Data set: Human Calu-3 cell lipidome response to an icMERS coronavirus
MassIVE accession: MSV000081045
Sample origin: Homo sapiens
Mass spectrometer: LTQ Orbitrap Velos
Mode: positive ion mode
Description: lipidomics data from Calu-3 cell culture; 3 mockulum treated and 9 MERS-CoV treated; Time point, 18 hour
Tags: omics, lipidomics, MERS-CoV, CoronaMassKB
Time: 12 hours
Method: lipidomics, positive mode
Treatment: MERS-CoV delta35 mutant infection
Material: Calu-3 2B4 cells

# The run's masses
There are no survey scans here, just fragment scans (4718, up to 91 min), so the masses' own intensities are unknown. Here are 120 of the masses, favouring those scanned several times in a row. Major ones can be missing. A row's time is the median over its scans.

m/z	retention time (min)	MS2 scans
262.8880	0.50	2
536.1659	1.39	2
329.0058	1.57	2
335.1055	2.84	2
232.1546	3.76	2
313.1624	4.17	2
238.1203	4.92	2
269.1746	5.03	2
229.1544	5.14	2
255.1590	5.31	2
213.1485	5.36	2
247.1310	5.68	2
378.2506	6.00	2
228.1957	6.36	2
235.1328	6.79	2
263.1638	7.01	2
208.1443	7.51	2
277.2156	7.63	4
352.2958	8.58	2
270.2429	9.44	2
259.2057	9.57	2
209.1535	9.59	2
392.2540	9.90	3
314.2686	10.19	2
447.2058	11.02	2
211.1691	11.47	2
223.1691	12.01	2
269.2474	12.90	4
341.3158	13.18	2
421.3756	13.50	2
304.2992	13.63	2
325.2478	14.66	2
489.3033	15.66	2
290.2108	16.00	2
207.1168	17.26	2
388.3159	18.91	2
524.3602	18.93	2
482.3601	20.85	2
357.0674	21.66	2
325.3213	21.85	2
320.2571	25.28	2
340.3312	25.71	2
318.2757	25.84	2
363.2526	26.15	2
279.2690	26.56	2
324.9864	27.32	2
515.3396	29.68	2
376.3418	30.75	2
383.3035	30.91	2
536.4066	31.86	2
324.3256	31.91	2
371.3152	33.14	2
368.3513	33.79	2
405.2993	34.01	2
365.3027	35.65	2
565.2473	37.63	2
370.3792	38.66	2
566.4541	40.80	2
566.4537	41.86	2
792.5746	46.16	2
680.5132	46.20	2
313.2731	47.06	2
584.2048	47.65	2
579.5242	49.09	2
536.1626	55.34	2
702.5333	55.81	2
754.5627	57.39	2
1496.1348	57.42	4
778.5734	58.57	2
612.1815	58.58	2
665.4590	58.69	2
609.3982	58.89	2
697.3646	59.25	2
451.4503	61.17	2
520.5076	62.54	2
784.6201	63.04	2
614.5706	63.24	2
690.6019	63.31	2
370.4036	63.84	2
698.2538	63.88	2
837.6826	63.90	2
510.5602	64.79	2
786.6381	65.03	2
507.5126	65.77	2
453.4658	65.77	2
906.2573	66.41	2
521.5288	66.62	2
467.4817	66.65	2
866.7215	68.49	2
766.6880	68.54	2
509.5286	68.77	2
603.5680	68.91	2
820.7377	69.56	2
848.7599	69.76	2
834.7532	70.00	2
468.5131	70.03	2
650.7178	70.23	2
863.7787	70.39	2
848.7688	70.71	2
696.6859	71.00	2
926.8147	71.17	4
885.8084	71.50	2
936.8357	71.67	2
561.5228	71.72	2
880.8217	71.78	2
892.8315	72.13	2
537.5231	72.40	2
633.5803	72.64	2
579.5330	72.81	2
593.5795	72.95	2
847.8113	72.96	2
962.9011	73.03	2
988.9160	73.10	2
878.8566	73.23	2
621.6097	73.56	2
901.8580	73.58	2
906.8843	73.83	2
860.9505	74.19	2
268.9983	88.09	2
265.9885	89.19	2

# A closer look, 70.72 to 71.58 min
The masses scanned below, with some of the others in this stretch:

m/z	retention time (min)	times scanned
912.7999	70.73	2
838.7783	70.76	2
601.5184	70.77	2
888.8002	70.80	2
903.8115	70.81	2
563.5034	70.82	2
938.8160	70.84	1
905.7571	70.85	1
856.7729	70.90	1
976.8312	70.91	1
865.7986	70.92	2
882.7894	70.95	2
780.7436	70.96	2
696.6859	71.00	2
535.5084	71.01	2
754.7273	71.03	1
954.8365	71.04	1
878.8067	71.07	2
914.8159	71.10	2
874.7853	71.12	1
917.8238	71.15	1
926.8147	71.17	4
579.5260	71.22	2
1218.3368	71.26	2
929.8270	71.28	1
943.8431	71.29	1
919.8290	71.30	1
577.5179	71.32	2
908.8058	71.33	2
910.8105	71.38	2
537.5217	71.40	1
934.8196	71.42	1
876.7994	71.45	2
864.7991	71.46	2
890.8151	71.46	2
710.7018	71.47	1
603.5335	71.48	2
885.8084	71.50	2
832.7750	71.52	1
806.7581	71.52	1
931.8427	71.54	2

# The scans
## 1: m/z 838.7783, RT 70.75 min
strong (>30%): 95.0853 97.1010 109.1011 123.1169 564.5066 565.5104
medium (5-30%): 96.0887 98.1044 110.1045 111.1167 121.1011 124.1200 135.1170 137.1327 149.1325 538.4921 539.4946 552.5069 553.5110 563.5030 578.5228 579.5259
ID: Best ion formula, uncertain: C52H102NO6+.

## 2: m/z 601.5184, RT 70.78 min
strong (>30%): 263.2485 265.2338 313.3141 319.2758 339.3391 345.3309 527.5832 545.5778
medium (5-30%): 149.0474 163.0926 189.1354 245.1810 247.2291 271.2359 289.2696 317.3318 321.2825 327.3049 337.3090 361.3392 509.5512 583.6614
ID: Best ion formula, uncertain: C39H69O4+. Some main peaks are unassigned, so the spectrum may be mixed.

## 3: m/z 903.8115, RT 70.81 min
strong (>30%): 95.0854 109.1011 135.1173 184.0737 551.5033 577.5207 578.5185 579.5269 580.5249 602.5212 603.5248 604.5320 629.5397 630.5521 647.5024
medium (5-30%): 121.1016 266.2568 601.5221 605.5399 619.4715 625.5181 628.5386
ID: By mass alone: 135.1173 C10H15+, 121.1016 C9H13+, 109.1011 C8H13+, 95.0854 C7H11+.

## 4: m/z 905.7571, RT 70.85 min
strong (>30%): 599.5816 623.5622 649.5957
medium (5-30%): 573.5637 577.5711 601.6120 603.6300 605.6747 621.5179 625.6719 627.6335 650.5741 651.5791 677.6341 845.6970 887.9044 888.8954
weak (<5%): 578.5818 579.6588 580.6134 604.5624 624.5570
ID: The ion is C57H102NaO6+. A better scan would help confirm this.

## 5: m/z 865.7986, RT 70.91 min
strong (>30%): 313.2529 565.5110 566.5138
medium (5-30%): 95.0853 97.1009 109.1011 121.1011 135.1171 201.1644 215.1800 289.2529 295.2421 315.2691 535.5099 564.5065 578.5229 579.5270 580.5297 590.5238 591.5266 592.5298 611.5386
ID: Best ion formula, uncertain: C53H105N2O6+. This ion alone may not settle the call.
Annotated peaks:
- 592.5298: C37H70NO4+
- 580.5297: C36H70NO4+
- 566.5138: C35H68NO4+
- 535.5099: C35H67O3+
- 315.2691: C22H35O+
- 313.2529: C22H33O+
- 295.2421: C22H31+
- 289.2529: C20H33O+
- 215.1800: C16H23+
- 201.1644: C15H21+
- 135.1171: C10H15+
- 121.1011: C9H13+
- 109.1011: C8H13+
- 97.1009: C7H13+
- 95.0853: C7H11+

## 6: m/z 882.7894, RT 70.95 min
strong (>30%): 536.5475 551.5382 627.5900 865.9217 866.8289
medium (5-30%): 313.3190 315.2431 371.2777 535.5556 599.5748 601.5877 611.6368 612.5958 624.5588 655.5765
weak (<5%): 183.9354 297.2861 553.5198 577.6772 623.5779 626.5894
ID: Best ion formula, uncertain: C57H104NO5+. A better scan would help confirm this.

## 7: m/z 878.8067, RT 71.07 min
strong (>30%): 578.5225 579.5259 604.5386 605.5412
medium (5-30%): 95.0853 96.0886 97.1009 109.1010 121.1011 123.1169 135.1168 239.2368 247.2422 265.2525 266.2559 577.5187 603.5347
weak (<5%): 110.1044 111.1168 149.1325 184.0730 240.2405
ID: By mass alone: 135.1168 C10H15+, 123.1169 C9H15+, 121.1011 C9H13+, 109.1010 C8H13+, 97.1009 C7H13+, 95.0853 C7H11+.

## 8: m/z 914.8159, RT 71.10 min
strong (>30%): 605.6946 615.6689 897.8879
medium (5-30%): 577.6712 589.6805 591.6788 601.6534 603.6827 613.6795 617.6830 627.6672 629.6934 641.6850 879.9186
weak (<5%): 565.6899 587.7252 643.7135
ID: Best ion formula, uncertain: C58H108NO6+.
Annotated peaks:
- 629.6934: C45H89+
- 605.6946: C43H89+
- 603.6827: C43H87+
- 591.6788: C42H87+

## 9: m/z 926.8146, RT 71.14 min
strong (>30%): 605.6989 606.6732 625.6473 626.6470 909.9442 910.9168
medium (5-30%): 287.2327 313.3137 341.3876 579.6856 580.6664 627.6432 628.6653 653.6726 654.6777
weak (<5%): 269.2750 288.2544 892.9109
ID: Best ion formula, uncertain: C59H108NO6+.

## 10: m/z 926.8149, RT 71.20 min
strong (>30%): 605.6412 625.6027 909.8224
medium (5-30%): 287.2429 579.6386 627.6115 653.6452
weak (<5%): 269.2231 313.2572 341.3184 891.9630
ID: Best ion formula, uncertain: C59H108NO6+.

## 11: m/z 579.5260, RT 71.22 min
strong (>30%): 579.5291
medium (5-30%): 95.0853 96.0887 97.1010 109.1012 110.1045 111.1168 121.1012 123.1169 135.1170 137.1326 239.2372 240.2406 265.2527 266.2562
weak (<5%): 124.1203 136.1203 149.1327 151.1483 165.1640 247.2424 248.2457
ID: By mass alone: 165.1640 C12H21+, 151.1483 C11H19+, 149.1327 C11H17+, 137.1326 C10H17+, 135.1170 C10H15+, 123.1169 C9H15+, 121.1012 C9H13+, 111.1168 C8H15+, 109.1012 C8H13+, 97.1010 C7H13+, 95.0853 C7H11+.

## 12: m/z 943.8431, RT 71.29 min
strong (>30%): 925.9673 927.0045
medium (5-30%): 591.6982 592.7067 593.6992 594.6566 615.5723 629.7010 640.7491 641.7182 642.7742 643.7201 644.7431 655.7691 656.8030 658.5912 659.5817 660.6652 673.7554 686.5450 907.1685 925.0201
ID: Best ion formula, uncertain: C59H111N2O6+. This ion alone may not settle the call.

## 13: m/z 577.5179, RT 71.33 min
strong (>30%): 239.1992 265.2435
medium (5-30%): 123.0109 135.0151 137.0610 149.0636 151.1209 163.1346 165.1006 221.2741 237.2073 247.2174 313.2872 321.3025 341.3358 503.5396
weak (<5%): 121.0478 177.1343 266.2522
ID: Best ion formula, uncertain: C37H69O4+. A better scan would help confirm this.

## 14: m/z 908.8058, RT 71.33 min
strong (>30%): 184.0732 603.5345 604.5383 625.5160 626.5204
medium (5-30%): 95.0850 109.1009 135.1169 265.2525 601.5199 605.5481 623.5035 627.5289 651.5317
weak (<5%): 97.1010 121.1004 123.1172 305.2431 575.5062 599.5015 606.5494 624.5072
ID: By mass alone: 135.1169 C10H15+, 109.1009 C8H13+, 95.0850 C7H11+.

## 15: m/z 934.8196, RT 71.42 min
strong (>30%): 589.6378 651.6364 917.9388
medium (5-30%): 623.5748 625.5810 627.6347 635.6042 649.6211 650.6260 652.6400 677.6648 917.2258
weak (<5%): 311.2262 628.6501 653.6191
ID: Best ion formula, uncertain: C61H108NO5+. A better scan would help confirm this.

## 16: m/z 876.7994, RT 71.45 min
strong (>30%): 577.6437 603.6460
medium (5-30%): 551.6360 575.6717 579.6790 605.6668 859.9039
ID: The ion is C55H106NO6+. A better scan would help confirm this.

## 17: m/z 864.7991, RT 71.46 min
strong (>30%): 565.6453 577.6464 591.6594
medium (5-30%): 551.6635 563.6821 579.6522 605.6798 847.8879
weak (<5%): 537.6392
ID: Best ion formula, uncertain: C54H106NO6+. A better scan would help confirm this.

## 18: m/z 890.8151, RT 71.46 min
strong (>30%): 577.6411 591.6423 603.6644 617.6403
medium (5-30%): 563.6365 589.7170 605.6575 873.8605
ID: Best ion formula, uncertain: C56H108NO6+.

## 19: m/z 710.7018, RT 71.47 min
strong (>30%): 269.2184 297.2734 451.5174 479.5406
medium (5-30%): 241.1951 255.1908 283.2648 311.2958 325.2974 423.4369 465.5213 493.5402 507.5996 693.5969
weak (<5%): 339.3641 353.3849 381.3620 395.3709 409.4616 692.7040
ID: Best ion formula, uncertain: C45H92NO4+. A better scan would help confirm this.

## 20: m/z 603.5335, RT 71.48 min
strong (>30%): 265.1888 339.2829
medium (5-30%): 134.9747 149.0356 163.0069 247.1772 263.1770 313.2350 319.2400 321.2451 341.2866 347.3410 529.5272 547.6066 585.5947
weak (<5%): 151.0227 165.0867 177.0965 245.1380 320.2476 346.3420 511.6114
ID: Best ion formula, uncertain: C39H71O4+. Some main peaks are unassigned, so the spectrum may be mixed.

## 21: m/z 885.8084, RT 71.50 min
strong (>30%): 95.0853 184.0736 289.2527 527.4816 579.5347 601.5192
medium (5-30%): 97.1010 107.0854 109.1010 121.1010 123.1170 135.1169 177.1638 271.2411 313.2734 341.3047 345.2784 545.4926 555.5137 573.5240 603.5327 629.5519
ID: By mass alone: 135.1169 C10H15+, 123.1170 C9H15+, 121.1010 C9H13+, 109.1010 C8H13+, 107.0854 C8H11+, 97.1010 C7H13+, 95.0853 C7H11+.

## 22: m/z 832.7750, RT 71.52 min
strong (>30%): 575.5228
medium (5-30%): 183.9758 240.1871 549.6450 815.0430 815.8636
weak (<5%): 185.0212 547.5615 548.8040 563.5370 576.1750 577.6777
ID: Best ion formula, uncertain: C53H102NO5+. A better scan would help confirm this.

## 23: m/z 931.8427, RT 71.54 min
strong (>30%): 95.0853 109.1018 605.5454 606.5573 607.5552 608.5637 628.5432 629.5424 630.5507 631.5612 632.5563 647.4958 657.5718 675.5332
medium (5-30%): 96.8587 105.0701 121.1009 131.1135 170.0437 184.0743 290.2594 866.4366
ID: Best ion formula, uncertain: C58H111N2O6+. This ion alone may not settle the call.
Annotated peaks:
- 657.5718: C42H75NO4+•
- 631.5612: C36H75N2O6+
- 628.5432: C41H72O4+•
- 608.5637: C38H74NO4+
- 605.5454: C34H73N2O6+
- 290.2594: C20H34O+•
- 121.1009: C9H13+
- 109.1018: C8H13+
- 105.0701: C8H9+
- 95.0853: C7H11+

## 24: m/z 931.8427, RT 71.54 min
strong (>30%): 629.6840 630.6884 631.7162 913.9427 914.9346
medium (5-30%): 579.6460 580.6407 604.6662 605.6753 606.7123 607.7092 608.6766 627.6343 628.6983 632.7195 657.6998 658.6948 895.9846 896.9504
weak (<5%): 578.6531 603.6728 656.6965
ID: Best ion formula, uncertain: C58H111N2O6+. This ion alone may not settle the call.

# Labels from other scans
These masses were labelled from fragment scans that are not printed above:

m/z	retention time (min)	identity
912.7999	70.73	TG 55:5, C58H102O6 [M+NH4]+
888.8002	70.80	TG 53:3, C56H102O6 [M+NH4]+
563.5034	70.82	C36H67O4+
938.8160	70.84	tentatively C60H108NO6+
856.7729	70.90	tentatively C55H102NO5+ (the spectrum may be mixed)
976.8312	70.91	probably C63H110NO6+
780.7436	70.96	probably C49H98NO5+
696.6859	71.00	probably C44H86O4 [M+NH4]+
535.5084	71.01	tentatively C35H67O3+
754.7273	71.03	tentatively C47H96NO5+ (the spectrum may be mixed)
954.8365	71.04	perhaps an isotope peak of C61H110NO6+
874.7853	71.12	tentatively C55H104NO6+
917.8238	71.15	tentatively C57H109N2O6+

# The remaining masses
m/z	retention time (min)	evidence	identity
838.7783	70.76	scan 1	perhaps an isotope peak of C52H102NO6+
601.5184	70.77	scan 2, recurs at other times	tentatively C39H69O4+ (the spectrum may be mixed) (perhaps background, or a peak's tail)
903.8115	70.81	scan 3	unassigned
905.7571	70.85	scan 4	probably C57H102NaO6+
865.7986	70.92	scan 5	tentatively C53H105N2O6+
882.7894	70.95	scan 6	tentatively C57H104NO5+
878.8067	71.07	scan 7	unassigned
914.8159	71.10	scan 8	tentatively C58H108NO6+
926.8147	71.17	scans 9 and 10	tentatively C59H108NO6+
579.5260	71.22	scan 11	unassigned
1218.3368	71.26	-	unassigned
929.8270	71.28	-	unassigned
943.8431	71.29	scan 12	tentatively C59H111N2O6+
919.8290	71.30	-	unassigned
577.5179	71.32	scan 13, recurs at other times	tentatively C37H69O4+ (perhaps background, or a peak's tail)
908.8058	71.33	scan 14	unassigned
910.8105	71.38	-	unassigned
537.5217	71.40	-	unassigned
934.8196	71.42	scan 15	tentatively C61H108NO5+
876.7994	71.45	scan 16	probably C55H106NO6+
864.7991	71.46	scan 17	tentatively C54H106NO6+
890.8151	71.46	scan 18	tentatively C56H108NO6+
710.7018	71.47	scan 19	tentatively C45H92NO4+
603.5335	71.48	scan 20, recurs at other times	tentatively C39H71O4+ (the spectrum may be mixed) (perhaps background, or a peak's tail)
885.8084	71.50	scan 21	unassigned
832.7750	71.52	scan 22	tentatively C53H102NO5+
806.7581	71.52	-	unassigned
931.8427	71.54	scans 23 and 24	tentatively C58H111N2O6+